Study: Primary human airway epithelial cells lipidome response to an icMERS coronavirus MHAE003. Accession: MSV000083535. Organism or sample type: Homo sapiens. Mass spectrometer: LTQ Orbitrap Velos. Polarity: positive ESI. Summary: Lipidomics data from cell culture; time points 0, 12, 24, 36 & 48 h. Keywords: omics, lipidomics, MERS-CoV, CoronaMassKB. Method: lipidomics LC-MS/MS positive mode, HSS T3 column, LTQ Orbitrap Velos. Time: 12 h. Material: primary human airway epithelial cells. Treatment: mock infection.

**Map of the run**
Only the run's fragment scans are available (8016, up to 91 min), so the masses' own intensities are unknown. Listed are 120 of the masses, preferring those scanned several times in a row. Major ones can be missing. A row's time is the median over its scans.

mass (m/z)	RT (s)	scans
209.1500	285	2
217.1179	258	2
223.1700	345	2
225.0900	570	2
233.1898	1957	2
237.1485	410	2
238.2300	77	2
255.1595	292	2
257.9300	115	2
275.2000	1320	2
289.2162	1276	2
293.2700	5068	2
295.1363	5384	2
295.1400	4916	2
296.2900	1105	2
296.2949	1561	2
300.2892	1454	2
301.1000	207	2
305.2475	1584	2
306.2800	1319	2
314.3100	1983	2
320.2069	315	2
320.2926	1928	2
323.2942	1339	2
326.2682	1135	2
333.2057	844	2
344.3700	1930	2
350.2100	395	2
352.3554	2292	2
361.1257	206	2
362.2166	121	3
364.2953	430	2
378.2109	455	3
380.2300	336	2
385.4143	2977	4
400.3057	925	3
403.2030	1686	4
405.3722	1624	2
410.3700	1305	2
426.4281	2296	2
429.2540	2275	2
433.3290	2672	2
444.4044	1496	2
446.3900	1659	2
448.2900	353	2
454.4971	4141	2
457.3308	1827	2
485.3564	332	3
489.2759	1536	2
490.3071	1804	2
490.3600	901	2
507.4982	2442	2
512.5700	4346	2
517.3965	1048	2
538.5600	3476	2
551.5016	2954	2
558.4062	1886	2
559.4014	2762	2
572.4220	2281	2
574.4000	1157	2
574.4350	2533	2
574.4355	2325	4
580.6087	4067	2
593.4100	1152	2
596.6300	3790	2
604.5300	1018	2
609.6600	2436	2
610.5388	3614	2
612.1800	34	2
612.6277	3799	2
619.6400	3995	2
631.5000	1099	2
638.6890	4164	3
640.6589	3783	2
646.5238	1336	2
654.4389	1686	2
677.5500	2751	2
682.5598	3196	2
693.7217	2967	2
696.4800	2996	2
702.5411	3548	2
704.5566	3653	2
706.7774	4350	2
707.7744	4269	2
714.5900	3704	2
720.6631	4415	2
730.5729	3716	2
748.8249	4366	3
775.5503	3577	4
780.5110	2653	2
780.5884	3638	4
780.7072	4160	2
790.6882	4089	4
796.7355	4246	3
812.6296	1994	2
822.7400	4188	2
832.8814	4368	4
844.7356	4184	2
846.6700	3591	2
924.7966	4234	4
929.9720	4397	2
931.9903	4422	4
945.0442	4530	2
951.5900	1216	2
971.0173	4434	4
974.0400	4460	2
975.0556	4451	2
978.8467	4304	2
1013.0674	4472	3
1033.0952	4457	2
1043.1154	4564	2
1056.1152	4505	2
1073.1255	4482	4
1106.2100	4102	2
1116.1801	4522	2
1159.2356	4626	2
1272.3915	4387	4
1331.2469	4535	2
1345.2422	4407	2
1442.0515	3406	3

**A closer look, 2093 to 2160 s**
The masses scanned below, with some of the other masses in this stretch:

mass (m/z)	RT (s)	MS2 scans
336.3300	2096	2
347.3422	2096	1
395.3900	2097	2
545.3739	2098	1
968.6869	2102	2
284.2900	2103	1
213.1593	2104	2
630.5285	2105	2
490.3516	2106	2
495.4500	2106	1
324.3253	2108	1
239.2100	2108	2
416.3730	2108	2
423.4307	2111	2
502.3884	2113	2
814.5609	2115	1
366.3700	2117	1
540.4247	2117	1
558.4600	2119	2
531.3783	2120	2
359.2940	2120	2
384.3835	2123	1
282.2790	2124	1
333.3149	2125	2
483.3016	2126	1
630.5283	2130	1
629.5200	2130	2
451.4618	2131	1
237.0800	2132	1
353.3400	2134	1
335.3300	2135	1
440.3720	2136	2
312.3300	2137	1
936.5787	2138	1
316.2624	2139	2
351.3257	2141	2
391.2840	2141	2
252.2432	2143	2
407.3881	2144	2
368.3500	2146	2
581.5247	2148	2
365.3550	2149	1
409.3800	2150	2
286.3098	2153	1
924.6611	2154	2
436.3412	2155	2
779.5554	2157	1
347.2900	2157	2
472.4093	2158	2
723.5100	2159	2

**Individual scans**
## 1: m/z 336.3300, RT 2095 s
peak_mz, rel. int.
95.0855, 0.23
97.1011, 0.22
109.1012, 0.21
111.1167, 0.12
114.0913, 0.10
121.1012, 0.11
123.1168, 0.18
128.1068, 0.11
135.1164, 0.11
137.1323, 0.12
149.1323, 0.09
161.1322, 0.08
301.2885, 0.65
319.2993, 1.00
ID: Fragments with one fitting formula: 123.1168 C9H15+, 111.1167 C8H15+, 109.1012 C8H13+, 97.1011 C7H13+, 95.0855 C7H11+. Formula: undetermined. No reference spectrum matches.

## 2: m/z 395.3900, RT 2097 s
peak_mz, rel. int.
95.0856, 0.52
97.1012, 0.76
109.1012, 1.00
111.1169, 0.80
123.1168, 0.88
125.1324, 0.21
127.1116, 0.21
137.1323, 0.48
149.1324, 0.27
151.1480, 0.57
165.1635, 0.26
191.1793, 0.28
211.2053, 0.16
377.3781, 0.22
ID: Assigned ions: 123.1168 C9H15+, 111.1169 C8H15+, 109.1012 C8H13+, 97.1012 C7H13+. Ion C26H51O2+, likely [M+H]+ of C26H50O2; structure open.

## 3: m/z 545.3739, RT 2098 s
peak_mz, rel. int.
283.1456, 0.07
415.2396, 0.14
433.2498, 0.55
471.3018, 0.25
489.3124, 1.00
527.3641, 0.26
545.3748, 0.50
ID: Mass differences fit H2O to 527.3641, C4H8 to 489.3124. Fragment formulas: 527.3641 C33H52O3P+, 489.3124 C29H46O4P+, 433.2498 C25H38O4P+. Ion formula probably C33H54O4P+.

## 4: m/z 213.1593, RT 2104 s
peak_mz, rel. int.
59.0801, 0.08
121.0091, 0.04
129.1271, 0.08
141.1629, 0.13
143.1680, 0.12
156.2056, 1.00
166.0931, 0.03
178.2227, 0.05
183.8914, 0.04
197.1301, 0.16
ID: The ion is C11H21N2O2+. This scan alone may not settle the call. Some main peaks are unassigned, so the spectrum may be mixed.

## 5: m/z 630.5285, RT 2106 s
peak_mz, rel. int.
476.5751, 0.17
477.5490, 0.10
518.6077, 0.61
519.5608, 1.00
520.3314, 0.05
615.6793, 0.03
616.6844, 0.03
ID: Reads as inorganic or metal-containing ion. This scan alone may not settle the call.

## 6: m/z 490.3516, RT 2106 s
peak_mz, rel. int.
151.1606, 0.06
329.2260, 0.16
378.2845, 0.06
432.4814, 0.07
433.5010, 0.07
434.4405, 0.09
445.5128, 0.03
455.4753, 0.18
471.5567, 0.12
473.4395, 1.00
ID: Ion formula probably C29H48NO5+. This scan alone may not settle the call. Some main peaks are unassigned, so the spectrum may be mixed.

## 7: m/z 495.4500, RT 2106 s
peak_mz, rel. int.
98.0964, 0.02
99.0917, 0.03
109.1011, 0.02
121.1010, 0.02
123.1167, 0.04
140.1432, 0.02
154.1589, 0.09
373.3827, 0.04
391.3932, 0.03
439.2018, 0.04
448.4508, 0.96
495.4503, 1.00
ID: Ranked ion formulas (unconfirmed): C30H59N2O3+, score 0.59. The first would be C30H58N2O3 as [M+H]+. Assuming C30H59N2O3+: assigned product ions: 373.3827 C27H49+, 154.1589 C10H20N+. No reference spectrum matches.

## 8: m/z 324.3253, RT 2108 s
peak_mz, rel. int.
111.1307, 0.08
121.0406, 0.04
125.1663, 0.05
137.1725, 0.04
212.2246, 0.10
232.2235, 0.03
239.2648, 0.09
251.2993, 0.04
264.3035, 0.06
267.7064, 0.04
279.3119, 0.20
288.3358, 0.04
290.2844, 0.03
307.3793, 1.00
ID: Ion formula probably C21H42NO+. This scan alone may not settle the call. Some main peaks are unassigned, so the spectrum may be mixed.

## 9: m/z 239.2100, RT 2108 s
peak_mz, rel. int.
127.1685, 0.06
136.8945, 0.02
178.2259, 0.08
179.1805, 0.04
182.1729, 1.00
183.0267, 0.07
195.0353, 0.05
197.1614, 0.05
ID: The ion is C14H27N2O+. This scan alone may not settle the call. Some main peaks are unassigned, so the spectrum may be mixed.

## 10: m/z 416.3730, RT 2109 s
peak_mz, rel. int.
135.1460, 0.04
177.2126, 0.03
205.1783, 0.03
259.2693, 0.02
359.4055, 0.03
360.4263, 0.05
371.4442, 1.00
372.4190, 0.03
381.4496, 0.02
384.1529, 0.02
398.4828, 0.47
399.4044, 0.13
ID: Ion formula probably C24H50NO4+. This scan alone may not settle the call.

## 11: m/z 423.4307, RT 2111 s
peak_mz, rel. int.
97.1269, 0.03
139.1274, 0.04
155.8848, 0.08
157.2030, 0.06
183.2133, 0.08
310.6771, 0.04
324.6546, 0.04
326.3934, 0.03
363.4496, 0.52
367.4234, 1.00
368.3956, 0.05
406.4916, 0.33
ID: Ion formula probably C27H55N2O+. This scan alone may not settle the call. Some main peaks are unassigned, so the spectrum may be mixed.

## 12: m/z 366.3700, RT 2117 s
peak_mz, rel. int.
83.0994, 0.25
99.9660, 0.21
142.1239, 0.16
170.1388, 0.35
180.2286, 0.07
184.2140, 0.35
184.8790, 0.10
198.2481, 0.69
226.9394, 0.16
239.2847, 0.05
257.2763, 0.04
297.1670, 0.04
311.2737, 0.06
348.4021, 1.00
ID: Ion formula probably C24H48NO+. This scan alone may not settle the call. Some main peaks are unassigned, so the spectrum may be mixed.

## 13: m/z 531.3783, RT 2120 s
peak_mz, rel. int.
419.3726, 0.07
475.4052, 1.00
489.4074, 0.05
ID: Ion formula probably C31H51N2O5+. This ion alone may not settle the call. Some main peaks are unassigned, so the spectrum may be mixed.

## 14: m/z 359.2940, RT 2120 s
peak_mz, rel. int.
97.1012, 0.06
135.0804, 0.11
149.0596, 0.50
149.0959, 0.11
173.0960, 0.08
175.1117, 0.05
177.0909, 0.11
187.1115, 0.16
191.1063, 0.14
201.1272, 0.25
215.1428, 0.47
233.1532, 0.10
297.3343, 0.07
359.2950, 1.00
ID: Ion formula probably C24H39O2+. The call may need more than this one scan.

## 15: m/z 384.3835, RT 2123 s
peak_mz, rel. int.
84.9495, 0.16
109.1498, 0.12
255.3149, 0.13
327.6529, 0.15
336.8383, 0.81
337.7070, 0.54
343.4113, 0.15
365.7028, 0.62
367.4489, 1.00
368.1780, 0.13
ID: Ion formula probably C24H50NO2+. Some main peaks are unassigned, so the spectrum may be mixed.

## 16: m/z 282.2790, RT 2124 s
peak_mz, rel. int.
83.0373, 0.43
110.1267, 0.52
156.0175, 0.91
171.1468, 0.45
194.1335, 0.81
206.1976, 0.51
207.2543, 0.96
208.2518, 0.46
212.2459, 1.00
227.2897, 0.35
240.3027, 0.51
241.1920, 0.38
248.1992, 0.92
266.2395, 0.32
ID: Ion formula probably C18H36NO+. Some main peaks are unassigned, so the spectrum may be mixed.

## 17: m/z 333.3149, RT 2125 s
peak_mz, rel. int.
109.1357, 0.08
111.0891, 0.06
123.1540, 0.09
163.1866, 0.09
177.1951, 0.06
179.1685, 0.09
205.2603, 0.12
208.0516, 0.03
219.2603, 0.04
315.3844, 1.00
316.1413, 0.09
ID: The ion is C23H41O+. This scan alone may not settle the call. Some main peaks are unassigned, so the spectrum may be mixed.

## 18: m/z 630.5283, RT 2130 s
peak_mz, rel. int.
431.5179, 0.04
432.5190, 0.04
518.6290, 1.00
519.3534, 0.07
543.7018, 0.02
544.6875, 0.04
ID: Reads as inorganic or metal-containing ion. This scan alone may not settle the call.

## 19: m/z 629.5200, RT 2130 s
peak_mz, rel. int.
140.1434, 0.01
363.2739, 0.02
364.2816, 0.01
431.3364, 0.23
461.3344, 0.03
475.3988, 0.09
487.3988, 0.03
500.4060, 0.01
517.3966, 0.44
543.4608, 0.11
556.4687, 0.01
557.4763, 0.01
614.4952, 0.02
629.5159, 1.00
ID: Reads as inorganic or metal-containing ion. This scan alone may not settle the call.

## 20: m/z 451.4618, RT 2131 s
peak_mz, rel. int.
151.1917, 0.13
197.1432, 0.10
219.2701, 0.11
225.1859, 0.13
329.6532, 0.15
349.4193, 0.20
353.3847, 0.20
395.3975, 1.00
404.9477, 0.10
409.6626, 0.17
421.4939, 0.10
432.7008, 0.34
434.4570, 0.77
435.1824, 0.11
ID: Ion formula probably C29H59N2O+. This scan alone may not settle the call.

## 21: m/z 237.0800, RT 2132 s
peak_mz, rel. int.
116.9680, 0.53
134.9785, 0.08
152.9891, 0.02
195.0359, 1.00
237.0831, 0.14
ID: Reads as inorganic or metal-containing ion.

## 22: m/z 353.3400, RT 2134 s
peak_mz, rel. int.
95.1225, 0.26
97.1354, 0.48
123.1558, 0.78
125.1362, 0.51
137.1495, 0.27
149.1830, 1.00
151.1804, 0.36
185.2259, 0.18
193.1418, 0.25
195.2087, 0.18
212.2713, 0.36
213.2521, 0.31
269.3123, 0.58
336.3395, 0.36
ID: The ion is C23H45O2+. This scan alone may not settle the call. Some main peaks are unassigned, so the spectrum may be mixed.

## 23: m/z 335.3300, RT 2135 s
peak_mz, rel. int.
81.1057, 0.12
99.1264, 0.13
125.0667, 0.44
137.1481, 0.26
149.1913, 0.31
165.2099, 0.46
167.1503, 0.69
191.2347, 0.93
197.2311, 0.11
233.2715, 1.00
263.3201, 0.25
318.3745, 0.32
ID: The ion is C23H43O+. This scan alone may not settle the call. Some main peaks are unassigned, so the spectrum may be mixed.

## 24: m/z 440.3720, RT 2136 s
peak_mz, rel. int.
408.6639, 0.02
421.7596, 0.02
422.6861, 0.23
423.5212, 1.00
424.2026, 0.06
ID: Ion formula probably C26H50NO4+. This scan alone may not settle the call. Some main peaks are unassigned, so the spectrum may be mixed.

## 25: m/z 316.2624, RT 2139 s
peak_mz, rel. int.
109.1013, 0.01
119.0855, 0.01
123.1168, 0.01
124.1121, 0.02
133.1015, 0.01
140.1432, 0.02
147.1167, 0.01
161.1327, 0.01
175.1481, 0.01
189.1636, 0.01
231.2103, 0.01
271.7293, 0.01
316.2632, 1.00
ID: Assigned ions: 231.2103 C17H27+, 189.1636 C14H21+, 175.1481 C13H19+, 140.1432 C9H18N+, 124.1121 C8H14N+, 109.1013 C8H13+. Ion formula probably C21H34NO+.
Structure candidates for C21H33NO [M+H]+, most likely first:
- C=CC1(C)CC=C2C(CCC3C(C)(C(=O)NC)CCCC23C)C1, p=0.17
- [C-]#[N+]C1(C)C=CC(C(C)CCC=C(C)CC(=O)CC(C)C)CC1, p=0.04
- not listed, p=0.79

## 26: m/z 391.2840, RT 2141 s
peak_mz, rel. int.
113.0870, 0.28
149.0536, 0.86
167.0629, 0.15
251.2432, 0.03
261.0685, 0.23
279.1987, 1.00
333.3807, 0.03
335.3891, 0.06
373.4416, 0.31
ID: The ion is C24H39O4+. This scan alone may not settle the call. Some main peaks are unassigned, so the spectrum may be mixed.

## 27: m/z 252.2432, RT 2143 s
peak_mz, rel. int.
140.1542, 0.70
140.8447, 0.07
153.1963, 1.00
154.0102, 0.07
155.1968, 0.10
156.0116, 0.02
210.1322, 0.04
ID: The ion is C15H30N3+. This scan alone may not settle the call. Some main peaks are unassigned, so the spectrum may be mixed.

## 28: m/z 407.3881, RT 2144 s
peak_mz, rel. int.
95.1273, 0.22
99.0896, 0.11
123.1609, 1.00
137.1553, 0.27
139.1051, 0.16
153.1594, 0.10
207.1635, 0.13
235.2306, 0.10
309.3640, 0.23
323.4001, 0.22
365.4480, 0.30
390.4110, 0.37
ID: The ion is C27H51O2+. This scan alone may not settle the call. Some main peaks are unassigned, so the spectrum may be mixed.

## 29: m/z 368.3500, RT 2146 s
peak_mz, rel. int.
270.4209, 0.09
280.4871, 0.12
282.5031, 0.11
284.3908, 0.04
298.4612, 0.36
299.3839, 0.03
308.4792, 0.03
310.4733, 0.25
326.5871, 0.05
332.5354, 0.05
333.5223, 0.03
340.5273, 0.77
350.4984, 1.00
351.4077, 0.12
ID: Ion formula probably C23H46NO2+. This scan alone may not settle the call. Some main peaks are unassigned, so the spectrum may be mixed.

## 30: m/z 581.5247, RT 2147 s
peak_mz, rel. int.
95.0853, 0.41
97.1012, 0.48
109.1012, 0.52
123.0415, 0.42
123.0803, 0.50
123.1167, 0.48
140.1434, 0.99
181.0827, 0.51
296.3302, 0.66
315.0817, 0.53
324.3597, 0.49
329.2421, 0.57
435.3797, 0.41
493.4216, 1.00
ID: Ion formula probably C35H69N2O4+.

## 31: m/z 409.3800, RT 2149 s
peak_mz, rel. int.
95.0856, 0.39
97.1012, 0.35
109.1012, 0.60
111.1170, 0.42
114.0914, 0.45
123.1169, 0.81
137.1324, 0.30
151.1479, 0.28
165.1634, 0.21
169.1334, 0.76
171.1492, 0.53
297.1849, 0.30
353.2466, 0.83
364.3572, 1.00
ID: Fragments with one fitting formula: 123.1169 C9H15+, 111.1170 C8H15+, 109.1012 C8H13+, 97.1012 C7H13+, 95.0856 C7H11+. Formula: undetermined. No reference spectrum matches.

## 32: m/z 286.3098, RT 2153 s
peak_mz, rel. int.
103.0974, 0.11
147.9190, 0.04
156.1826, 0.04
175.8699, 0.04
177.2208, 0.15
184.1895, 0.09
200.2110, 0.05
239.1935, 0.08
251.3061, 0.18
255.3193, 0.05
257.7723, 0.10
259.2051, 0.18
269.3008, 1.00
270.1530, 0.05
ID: Ion formula probably C18H40NO+. Some main peaks are unassigned, so the spectrum may be mixed.

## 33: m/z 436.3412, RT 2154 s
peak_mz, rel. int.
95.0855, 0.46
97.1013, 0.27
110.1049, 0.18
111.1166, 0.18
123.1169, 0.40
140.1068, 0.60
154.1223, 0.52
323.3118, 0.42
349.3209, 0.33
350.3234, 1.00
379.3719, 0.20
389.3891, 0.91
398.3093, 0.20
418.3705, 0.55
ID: Assigned ions: 154.1223 C9H16NO+, 123.1169 C9H15+, 95.0855 C7H11+. Ion formula probably C26H46NO4+.

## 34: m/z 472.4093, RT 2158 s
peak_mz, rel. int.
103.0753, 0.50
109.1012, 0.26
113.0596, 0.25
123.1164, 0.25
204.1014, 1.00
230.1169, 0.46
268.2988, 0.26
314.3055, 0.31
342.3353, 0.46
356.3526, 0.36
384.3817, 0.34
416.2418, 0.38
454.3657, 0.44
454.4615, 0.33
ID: Fragments with one fitting formula: 123.1164 C9H15+, 109.1012 C8H13+. Formula: undetermined. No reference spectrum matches.

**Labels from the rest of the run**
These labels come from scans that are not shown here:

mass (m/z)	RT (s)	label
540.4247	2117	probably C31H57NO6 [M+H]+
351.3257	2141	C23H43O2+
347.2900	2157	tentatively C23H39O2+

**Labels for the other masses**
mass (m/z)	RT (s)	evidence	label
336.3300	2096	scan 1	unassigned
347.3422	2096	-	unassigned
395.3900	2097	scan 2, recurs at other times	probably C26H50O2 [M+H]+ (perhaps background, or a peak's tail)
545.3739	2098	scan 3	tentatively C33H54O4P+
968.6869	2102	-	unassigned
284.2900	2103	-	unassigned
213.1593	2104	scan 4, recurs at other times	probably C11H21N2O2+ (the spectrum may be mixed) (perhaps background, or a peak's tail)
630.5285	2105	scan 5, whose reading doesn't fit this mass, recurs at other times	unassigned (perhaps background, or a peak's tail)
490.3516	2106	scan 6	tentatively C29H48NO5+ (the spectrum may be mixed)
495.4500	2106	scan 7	unassigned
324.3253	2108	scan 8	tentatively C21H42NO+ (the spectrum may be mixed)
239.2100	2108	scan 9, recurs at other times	probably C14H27N2O+ (the spectrum may be mixed) (perhaps background, or a peak's tail)
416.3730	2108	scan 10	tentatively C24H50NO4+
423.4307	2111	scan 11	tentatively C27H55N2O+ (the spectrum may be mixed)
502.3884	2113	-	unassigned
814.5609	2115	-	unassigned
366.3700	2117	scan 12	tentatively C24H48NO+ (the spectrum may be mixed)
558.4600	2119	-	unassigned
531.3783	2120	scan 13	tentatively C31H51N2O5+ (the spectrum may be mixed)
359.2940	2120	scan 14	tentatively C24H39O2+
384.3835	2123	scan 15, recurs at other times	tentatively C24H50NO2+ (the spectrum may be mixed) (perhaps background, or a peak's tail)
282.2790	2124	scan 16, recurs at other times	tentatively C18H36NO+ (the spectrum may be mixed) (perhaps background, or a peak's tail)
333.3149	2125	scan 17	probably C23H41O+ (the spectrum may be mixed)
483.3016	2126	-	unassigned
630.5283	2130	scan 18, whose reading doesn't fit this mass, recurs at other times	unassigned (perhaps background, or a peak's tail)
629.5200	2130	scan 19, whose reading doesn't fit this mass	unassigned
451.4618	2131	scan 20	tentatively C29H59N2O+
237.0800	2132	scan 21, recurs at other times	probably an inorganic or metal-containing ion (perhaps background, or a peak's tail)
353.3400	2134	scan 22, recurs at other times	probably C23H45O2+ (the spectrum may be mixed) (perhaps background, or a peak's tail)
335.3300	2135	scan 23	probably C23H43O+ (the spectrum may be mixed)
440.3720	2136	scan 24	tentatively C26H50NO4+ (the spectrum may be mixed)
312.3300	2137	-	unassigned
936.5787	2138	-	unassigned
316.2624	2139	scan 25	tentatively C21H34NO+
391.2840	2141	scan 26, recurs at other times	probably C24H39O4+ (the spectrum may be mixed) (perhaps background, or a peak's tail)
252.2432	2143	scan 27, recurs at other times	probably C15H30N3+ (the spectrum may be mixed) (perhaps background, or a peak's tail)
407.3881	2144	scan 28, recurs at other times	probably C27H51O2+ (the spectrum may be mixed) (perhaps background, or a peak's tail)
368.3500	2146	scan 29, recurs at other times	tentatively C23H46NO2+ (the spectrum may be mixed) (perhaps background, or a peak's tail)
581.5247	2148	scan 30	tentatively C35H69N2O4+
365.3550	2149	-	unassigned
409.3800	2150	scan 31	unassigned
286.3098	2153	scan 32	tentatively C18H40NO+ (the spectrum may be mixed)
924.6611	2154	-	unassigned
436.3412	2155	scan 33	tentatively C26H46NO4+
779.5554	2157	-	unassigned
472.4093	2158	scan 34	unassigned
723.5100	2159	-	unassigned